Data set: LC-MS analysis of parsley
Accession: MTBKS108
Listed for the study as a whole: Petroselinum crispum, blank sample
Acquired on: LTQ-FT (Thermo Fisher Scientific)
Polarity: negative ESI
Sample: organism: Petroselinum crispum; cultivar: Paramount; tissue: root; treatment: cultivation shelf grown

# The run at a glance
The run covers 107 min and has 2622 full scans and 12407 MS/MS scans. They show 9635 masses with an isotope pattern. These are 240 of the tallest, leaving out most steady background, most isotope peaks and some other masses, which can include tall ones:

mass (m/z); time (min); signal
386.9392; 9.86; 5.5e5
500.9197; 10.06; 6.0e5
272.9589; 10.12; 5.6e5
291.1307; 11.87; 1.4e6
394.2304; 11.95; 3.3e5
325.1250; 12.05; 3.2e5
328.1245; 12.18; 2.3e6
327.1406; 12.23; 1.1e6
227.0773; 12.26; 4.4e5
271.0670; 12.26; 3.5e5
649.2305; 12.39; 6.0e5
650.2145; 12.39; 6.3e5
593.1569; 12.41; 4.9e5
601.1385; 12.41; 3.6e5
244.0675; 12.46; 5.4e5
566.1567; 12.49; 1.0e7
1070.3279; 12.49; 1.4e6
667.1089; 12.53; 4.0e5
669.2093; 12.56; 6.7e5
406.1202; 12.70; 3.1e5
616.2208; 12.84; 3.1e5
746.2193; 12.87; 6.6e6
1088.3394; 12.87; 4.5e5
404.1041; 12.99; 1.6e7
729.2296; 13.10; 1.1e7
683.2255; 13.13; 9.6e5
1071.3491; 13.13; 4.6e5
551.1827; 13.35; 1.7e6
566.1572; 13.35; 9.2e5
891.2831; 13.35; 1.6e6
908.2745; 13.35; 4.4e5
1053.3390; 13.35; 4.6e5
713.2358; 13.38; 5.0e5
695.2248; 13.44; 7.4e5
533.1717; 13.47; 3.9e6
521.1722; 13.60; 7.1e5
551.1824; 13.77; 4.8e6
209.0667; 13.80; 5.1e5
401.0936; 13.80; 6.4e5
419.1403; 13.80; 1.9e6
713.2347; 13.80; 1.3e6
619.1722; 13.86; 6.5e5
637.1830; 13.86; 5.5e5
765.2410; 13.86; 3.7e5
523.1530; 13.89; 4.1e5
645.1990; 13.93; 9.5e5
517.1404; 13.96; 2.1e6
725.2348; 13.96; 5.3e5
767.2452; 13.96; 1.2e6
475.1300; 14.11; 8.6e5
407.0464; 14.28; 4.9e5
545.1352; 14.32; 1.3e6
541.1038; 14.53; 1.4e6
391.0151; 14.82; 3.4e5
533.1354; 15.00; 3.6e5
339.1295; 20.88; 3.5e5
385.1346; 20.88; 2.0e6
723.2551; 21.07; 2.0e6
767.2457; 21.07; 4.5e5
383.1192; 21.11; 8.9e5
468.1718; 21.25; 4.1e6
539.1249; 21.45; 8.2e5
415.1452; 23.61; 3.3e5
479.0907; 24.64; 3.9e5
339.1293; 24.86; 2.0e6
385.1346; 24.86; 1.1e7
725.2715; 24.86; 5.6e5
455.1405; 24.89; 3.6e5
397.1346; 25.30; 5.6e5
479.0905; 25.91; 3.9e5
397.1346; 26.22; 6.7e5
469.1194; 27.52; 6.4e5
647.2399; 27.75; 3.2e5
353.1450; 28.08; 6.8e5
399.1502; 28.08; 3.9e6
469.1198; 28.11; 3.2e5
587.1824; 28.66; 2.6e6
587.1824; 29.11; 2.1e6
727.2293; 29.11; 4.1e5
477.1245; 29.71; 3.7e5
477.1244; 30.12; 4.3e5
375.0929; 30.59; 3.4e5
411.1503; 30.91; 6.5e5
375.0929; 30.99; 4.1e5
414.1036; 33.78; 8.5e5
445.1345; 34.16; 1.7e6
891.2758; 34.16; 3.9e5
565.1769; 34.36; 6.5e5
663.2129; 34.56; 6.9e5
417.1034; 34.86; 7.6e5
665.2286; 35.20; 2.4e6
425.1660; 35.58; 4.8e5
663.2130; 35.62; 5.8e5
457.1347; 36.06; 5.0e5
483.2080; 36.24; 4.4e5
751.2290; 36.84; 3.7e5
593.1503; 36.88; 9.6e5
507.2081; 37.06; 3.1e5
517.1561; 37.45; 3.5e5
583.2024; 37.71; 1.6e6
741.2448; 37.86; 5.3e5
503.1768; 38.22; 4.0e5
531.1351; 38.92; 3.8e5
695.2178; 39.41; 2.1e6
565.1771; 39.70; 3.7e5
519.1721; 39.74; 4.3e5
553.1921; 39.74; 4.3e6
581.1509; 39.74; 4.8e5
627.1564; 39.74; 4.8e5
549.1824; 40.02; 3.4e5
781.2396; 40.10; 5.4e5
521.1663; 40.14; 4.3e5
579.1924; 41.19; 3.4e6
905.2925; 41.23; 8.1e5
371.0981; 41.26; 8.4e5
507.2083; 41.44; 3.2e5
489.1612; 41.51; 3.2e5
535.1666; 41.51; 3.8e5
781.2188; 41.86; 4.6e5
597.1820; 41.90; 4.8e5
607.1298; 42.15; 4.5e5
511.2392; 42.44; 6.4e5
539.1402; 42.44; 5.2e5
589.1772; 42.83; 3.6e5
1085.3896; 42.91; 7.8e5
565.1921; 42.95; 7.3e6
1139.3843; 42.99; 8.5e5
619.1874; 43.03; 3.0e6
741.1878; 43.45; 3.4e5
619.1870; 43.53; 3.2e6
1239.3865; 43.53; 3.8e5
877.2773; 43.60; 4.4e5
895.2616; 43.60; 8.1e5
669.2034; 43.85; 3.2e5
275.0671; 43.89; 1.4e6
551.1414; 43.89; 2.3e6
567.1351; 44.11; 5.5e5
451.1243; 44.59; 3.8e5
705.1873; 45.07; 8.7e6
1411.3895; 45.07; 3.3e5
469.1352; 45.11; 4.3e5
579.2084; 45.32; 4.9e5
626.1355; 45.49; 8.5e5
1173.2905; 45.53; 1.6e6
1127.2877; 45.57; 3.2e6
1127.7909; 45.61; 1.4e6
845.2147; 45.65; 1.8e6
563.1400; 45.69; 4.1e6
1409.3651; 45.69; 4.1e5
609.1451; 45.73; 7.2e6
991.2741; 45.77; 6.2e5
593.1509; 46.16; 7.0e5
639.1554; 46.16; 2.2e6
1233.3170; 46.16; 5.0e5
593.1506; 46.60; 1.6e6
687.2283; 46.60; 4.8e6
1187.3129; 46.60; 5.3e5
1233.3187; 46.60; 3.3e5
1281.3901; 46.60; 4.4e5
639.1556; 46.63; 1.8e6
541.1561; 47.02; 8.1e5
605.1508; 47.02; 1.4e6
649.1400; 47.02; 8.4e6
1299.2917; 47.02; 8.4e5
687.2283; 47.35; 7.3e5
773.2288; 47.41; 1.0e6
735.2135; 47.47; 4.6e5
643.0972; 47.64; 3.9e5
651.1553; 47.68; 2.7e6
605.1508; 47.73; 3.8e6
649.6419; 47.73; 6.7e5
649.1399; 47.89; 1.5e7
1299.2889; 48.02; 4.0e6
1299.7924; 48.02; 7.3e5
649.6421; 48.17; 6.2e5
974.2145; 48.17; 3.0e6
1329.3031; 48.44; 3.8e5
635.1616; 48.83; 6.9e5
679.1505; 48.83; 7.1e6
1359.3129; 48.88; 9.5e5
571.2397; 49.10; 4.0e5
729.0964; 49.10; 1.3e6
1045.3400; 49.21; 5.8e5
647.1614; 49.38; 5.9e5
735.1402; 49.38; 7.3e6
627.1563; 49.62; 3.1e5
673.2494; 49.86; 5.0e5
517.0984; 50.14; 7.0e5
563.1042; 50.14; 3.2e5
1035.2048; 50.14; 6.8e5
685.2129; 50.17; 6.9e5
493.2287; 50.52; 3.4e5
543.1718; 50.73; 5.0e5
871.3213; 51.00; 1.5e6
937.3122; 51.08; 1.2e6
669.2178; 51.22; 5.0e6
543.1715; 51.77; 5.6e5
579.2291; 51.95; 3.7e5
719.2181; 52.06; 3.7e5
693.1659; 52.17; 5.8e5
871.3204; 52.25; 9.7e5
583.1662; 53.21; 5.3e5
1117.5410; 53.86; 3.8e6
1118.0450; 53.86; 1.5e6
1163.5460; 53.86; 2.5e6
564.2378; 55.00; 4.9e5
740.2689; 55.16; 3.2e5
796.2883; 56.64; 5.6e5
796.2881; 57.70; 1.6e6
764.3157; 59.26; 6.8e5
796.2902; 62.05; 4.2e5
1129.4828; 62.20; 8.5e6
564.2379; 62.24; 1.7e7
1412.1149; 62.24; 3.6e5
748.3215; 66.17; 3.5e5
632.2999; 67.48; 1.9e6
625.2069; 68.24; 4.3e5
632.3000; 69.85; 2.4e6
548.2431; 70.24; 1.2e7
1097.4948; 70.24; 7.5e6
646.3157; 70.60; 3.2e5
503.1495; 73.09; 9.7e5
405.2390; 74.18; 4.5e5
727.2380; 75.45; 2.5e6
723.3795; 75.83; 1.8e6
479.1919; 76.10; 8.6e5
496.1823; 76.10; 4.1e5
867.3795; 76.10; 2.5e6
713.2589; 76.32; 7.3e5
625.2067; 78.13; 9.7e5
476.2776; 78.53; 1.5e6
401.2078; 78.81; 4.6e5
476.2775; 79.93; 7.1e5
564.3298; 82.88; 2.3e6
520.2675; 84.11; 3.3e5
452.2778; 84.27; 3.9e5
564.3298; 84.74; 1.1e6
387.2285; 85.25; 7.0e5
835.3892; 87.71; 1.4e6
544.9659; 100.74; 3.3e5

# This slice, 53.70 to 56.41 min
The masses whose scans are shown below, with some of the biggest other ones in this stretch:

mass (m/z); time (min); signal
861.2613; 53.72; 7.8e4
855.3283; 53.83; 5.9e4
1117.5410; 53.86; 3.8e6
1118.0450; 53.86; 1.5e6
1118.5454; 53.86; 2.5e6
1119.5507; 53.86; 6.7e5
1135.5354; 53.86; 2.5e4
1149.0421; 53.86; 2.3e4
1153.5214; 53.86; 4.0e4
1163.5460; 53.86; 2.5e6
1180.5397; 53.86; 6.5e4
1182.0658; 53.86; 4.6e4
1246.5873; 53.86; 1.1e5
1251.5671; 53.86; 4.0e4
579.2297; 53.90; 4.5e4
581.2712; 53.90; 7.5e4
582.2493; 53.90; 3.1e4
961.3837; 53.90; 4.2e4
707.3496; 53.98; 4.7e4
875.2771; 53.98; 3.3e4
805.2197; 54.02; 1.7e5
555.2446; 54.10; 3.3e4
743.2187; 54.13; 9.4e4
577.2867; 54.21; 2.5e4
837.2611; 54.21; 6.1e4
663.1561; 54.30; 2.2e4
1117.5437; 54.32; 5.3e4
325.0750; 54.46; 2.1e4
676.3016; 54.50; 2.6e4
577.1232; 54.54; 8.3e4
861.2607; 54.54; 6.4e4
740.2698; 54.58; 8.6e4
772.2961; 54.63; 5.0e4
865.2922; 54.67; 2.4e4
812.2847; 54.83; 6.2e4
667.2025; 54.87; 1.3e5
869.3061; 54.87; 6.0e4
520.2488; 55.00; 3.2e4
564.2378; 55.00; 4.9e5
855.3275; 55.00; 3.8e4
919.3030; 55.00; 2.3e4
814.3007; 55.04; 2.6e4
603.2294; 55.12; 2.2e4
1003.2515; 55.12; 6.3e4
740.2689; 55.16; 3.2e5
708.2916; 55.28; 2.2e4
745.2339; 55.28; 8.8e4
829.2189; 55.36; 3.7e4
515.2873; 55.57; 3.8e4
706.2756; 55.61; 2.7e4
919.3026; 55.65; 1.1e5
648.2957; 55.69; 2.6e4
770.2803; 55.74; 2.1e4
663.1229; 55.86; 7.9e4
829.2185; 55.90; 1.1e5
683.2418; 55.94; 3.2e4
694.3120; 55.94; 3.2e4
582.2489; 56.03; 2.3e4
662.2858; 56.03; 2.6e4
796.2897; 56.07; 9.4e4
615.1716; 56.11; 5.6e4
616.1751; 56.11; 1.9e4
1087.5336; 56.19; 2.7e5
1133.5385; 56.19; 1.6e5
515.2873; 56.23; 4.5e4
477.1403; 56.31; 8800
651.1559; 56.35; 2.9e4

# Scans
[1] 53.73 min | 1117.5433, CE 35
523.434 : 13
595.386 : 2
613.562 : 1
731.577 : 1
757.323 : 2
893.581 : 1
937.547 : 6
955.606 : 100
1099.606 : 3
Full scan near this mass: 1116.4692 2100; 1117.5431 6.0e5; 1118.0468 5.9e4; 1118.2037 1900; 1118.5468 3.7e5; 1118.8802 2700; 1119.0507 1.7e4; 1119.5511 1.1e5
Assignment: Ion formula probably C54H85O24-. This scan alone may not settle the call. Much of the strong signal is not assigned to this ion.

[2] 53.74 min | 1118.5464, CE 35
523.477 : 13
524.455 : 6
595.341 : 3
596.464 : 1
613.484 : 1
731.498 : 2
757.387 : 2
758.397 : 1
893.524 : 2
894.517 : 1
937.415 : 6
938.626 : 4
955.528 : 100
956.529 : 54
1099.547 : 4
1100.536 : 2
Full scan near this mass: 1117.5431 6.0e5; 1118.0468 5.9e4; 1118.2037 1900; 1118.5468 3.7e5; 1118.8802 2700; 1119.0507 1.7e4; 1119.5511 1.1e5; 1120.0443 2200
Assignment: Ion formula probably C54H85O24-. The selected precursor is its M+1 isotope peak.

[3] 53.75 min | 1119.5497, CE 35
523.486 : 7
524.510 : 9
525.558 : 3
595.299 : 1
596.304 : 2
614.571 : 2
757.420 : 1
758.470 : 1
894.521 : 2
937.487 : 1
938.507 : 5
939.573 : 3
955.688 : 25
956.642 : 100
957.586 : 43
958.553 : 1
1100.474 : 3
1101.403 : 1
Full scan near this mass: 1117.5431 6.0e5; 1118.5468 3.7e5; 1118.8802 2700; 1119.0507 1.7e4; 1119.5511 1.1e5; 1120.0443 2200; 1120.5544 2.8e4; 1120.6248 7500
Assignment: Ion formula probably C54H85O24-. The selected precursor is its M+2 isotope peak.

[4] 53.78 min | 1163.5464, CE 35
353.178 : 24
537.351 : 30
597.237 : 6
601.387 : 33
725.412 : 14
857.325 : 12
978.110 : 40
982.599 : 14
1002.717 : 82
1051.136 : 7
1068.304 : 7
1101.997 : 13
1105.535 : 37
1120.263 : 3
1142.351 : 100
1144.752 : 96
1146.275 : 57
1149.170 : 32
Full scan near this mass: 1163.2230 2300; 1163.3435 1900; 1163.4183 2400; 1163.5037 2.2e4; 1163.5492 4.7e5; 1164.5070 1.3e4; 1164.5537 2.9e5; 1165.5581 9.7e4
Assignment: Comes out with scan 1, and together they fit one molecule, C54H86O24, as [M-H]- there and [M+HCOO]- here. The ion is then C55H87O26-.

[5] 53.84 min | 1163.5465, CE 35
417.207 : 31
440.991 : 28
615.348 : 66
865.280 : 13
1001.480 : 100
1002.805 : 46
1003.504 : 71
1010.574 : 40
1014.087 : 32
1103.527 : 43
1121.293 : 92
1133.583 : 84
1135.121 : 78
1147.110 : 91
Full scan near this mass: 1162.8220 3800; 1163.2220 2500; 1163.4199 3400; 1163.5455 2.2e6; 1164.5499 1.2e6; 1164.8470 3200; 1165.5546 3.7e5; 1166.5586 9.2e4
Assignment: Appears at about the same time as scan 1, and together they fit one molecule, C54H86O24, as [M-H]- there and [M+HCOO]- here. The ion is then C55H87O26-.

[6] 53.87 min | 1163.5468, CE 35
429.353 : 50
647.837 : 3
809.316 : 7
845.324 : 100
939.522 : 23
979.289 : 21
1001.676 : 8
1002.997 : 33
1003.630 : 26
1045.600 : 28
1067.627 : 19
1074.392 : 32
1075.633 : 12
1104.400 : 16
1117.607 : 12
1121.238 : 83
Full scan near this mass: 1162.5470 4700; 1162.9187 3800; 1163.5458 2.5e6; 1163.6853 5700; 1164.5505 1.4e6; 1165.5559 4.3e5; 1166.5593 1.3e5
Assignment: Appears at about the same time as scan 1, and the two masses fit one molecule, C54H86O24, as [M-H]- there and [M+HCOO]- here. So this ion is probably C55H87O26-.

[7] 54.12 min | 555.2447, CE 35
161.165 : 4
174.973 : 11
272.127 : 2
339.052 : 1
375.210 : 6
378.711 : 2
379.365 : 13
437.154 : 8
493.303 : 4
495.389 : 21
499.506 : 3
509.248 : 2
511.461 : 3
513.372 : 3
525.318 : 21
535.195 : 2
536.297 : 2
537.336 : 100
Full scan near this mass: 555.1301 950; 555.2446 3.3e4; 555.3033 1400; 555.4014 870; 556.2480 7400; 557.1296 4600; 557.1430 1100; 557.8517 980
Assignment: Ion formula probably C27H39O12-. This scan alone may not settle the call. Much of the strong signal is not assigned to this ion.

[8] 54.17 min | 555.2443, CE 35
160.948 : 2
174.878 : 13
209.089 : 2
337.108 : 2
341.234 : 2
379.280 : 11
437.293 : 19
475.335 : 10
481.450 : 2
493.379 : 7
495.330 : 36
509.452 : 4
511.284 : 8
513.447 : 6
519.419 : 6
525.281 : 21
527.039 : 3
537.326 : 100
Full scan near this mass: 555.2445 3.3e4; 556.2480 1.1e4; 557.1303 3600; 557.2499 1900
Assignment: Ion formula probably C27H39O12-. This scan alone may not settle the call. Much of the strong signal is not assigned to this ion.

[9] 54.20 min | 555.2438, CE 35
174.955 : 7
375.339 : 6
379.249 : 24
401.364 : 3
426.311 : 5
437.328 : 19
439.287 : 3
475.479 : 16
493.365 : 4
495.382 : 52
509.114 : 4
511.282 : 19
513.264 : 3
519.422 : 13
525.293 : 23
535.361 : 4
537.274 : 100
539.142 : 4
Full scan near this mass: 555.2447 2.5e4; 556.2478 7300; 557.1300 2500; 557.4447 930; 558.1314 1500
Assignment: Ion formula probably C27H39O12-. Much of the strong signal is not assigned to this ion.

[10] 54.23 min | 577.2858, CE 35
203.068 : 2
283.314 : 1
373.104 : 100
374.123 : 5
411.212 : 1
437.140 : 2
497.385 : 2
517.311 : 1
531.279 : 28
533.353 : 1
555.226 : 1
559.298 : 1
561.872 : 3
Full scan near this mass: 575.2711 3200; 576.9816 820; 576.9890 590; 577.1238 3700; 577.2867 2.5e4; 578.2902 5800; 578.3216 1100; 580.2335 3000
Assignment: Ion formula probably C27H45O13-. This scan alone may not settle the call. Much of the strong signal is not assigned to this ion.

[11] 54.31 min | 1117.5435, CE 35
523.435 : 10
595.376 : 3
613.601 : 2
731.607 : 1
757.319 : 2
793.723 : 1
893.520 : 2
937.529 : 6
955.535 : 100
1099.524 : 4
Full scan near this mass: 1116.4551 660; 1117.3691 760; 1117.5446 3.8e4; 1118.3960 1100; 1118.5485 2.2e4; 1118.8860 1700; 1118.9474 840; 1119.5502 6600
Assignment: Ion formula probably C54H85O24-. This scan alone may not settle the call.

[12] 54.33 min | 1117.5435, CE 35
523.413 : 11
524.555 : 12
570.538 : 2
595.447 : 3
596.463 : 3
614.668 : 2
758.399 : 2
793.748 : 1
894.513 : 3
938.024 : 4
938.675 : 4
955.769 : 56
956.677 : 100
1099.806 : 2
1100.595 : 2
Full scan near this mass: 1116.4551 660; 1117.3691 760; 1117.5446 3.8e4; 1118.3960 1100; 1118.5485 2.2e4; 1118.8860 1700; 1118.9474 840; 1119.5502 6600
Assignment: Ion formula probably C54H85O24-. Much of the strong signal is not assigned to this ion.

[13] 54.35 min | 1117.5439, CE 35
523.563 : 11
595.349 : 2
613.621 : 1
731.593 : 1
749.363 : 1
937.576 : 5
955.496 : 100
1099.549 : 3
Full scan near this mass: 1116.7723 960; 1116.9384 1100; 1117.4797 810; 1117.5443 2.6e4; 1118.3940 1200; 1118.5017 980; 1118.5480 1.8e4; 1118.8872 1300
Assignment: Ion formula probably C54H85O24-.

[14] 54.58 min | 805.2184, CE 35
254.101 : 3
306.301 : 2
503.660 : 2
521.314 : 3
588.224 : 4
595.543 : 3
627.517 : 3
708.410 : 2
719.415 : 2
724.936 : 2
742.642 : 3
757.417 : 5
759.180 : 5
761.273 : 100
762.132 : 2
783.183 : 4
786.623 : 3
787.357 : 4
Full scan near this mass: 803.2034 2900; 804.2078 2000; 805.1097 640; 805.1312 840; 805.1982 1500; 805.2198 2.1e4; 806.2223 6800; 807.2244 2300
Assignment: Ion formula probably C37H41O20-. This scan alone may not settle the call. Much of the strong signal is not assigned to this ion.

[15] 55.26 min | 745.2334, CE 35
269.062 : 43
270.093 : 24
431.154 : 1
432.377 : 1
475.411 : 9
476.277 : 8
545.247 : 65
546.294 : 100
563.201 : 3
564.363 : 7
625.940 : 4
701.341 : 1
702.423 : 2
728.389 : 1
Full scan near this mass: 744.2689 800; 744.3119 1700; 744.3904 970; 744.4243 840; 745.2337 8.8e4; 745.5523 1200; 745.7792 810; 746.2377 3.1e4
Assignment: Tentative formulas, best first: C30H42N4O16P- 0.10. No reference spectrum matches.

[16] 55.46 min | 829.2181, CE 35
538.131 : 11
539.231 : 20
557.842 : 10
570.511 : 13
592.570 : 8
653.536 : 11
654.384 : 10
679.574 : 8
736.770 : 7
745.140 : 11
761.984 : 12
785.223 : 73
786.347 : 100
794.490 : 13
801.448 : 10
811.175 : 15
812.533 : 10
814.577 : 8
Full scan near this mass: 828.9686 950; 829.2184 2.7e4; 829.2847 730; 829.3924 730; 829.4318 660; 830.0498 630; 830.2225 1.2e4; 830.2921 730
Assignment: Ion formula probably C39H41O20-. Much of the strong signal is not assigned to this ion.

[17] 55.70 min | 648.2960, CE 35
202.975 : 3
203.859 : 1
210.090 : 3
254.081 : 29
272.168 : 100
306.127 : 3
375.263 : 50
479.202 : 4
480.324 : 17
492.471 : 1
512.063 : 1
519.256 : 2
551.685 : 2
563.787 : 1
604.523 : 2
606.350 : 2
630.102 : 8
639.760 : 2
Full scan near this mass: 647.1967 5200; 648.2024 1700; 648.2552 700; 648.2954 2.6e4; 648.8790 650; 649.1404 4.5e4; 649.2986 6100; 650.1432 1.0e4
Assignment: Tentative formulas, best first: C32H46N3O9S- 0.22. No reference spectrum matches.

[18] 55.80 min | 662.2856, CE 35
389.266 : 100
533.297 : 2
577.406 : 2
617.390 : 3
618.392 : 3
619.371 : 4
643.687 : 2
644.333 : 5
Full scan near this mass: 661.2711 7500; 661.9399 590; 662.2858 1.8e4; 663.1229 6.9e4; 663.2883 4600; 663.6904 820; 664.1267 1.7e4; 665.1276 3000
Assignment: Formula: undetermined. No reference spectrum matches.

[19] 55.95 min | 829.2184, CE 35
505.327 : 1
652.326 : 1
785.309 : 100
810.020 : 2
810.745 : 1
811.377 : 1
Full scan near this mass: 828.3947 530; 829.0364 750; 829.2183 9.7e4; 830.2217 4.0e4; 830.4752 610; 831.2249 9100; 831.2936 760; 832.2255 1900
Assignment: Ion formula probably C39H41O20-. This scan alone may not settle the call. Much of the strong signal is not assigned to this ion.

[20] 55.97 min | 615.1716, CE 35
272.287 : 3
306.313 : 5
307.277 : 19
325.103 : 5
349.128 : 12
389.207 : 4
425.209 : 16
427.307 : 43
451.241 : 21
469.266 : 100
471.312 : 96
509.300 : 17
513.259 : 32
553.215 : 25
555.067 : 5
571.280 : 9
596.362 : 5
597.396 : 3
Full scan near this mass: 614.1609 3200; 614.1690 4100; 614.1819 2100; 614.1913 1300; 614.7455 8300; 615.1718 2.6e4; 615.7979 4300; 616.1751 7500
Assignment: Composition C30H31O14-; not identified further. This scan alone may not settle the call. Much of the strong signal is not assigned to this ion.

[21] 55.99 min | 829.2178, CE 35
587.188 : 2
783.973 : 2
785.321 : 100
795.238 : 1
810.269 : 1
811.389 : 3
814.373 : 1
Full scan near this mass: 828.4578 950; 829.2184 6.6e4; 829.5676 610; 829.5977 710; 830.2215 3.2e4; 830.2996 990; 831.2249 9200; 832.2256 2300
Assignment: Ion formula probably C39H41O20-. This scan alone may not settle the call. Much of the strong signal is not assigned to this ion.

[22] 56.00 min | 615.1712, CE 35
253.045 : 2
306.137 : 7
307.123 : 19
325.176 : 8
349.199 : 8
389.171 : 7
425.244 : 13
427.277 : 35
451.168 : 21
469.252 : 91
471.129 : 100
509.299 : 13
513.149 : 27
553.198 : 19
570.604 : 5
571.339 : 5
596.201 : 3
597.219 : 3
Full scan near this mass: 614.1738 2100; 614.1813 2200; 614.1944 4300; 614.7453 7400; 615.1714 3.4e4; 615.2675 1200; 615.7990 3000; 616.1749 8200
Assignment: Composition C30H31O14-; not identified further. This scan alone may not settle the call. Much of the strong signal is not assigned to this ion.

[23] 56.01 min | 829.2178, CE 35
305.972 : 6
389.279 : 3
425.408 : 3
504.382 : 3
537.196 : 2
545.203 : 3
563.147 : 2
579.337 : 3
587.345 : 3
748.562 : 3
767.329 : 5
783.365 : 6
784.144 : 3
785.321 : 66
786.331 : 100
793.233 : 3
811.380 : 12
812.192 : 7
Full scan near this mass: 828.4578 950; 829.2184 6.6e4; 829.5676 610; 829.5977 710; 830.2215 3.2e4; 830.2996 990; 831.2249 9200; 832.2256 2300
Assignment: Ion formula probably C39H41O20-. This scan alone may not settle the call. Much of the strong signal is not assigned to this ion.

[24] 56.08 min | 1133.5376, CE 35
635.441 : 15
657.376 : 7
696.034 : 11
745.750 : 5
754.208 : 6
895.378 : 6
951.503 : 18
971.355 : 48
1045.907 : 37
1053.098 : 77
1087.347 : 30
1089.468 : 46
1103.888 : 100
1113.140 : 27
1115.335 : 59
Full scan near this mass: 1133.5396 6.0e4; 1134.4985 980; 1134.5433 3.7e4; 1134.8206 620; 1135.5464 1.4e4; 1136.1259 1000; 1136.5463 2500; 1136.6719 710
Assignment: Ion formula probably C54H85O25-. Much of the strong signal is not assigned to this ion.

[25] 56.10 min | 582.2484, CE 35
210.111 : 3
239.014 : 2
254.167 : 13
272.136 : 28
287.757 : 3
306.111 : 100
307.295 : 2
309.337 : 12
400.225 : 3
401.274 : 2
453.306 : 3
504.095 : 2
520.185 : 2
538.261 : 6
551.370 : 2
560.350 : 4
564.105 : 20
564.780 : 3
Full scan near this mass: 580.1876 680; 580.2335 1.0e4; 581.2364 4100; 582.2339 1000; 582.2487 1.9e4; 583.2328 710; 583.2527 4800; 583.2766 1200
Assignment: Tentative formulas, best first: C27H40N3O9S- 0.08. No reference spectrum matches.

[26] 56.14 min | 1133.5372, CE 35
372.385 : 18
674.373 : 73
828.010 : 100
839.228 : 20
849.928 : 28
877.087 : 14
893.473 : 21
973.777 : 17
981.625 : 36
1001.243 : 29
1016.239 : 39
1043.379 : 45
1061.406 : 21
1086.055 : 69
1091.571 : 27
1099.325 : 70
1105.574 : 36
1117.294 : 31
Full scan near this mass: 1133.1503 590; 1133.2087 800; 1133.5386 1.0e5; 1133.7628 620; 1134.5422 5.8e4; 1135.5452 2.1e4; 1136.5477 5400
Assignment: Ion formula probably C54H85O25-. Much of the strong signal is not assigned to this ion.

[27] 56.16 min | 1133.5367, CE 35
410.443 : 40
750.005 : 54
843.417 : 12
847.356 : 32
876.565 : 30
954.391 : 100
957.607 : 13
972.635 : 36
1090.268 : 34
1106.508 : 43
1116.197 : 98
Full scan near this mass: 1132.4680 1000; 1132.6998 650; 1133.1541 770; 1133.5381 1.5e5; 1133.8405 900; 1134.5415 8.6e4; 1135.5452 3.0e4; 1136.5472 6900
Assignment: Ion formula probably C54H85O25-. Much of the strong signal is not assigned to this ion.

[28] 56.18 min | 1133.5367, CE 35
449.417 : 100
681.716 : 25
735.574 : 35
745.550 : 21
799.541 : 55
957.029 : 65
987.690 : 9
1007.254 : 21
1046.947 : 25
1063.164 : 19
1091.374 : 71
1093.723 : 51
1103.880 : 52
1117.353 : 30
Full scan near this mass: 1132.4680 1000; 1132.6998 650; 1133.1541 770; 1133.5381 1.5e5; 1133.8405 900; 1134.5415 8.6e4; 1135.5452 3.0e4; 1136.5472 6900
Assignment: Ion formula probably C54H85O25-. Much of the strong signal is not assigned to this ion.

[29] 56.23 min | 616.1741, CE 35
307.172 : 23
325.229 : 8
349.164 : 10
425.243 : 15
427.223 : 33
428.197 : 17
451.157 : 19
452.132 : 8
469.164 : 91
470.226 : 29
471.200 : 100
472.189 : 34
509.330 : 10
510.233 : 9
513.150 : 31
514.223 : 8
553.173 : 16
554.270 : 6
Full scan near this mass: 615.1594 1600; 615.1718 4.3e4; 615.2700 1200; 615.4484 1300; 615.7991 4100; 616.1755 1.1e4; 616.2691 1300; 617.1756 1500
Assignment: Ion formula probably C30H31O14-. The selected precursor is its M+1 isotope peak.

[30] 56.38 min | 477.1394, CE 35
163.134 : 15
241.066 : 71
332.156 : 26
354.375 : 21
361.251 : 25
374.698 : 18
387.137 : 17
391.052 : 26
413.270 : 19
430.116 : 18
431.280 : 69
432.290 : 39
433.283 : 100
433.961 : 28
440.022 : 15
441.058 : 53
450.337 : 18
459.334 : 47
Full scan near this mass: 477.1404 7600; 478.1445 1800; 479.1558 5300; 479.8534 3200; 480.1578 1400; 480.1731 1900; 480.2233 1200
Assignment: Ion formula probably C23H25O11-. Much of the strong signal is not assigned to this ion.

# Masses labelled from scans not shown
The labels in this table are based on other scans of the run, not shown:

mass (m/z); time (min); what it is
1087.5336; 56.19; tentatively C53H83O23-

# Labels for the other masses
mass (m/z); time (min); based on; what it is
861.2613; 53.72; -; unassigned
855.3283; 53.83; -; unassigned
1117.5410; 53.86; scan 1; tentatively C54H85O24- (the spectrum may be mixed), which with 1163.5460, 1153.5214 and 1180.5397 fits [M-H]- of C54H86O24
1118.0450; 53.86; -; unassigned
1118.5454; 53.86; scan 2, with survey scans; probably an isotope peak of 1117.5410
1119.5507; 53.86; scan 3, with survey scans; probably an isotope peak of 1117.5410
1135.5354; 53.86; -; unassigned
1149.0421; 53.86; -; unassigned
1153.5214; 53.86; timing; probably [M+Cl]- of the molecule that gives 1117.5410 (tentatively C54H86O24)
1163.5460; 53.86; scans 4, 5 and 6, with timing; probably [M+HCOO]- of the molecule that gives 1117.5410 (tentatively C54H86O24)
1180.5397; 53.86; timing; probably [M+NO3]- of the molecule that gives 1117.5410 (tentatively C54H86O24)
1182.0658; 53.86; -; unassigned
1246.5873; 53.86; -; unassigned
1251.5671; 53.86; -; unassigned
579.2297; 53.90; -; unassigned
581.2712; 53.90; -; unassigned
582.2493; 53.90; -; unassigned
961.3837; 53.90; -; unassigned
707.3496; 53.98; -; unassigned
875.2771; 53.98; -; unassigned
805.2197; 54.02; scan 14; tentatively C37H41O20- (the spectrum may be mixed)
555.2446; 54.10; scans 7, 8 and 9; tentatively C27H39O12- (the spectrum may be mixed)
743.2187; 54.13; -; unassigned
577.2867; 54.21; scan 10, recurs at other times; tentatively C27H45O13- (the spectrum may be mixed) (perhaps background, or a peak's tail)
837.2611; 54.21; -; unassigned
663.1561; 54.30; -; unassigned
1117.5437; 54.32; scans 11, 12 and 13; tentatively C54H85O24-
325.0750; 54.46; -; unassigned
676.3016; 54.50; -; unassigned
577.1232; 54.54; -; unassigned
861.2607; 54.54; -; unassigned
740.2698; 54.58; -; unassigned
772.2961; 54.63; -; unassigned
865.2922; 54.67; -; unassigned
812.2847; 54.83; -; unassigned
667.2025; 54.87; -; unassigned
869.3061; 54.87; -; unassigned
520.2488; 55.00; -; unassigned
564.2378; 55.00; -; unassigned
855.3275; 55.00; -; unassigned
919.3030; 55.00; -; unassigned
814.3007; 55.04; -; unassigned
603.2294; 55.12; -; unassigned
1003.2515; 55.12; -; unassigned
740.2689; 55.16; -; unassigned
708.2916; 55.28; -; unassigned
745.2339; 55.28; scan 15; unassigned
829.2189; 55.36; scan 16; tentatively C39H41O20- (the spectrum may be mixed)
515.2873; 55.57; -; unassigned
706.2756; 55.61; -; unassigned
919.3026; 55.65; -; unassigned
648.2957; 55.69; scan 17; unassigned
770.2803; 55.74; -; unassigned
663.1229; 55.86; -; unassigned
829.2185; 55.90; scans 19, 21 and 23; tentatively C39H41O20- (the spectrum may be mixed)
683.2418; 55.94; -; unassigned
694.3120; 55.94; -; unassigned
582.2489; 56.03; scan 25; unassigned
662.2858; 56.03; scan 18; unassigned
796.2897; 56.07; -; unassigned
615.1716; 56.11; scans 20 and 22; probably C30H31O14- (the spectrum may be mixed)
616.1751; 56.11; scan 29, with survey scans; probably an isotope peak of 615.1716
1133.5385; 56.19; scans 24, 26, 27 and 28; tentatively C54H85O25- (the spectrum may be mixed)
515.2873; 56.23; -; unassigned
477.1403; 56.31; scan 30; tentatively C23H25O11- (the spectrum may be mixed)
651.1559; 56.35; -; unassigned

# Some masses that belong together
- At 53.86 min, 4 masses probably come from one molecule, C54H86O24: 1117.5410 [M-H]-, 1163.5460 [M+HCOO]-, 1153.5214 [M+Cl]- and 1180.5397 [M+NO3]-.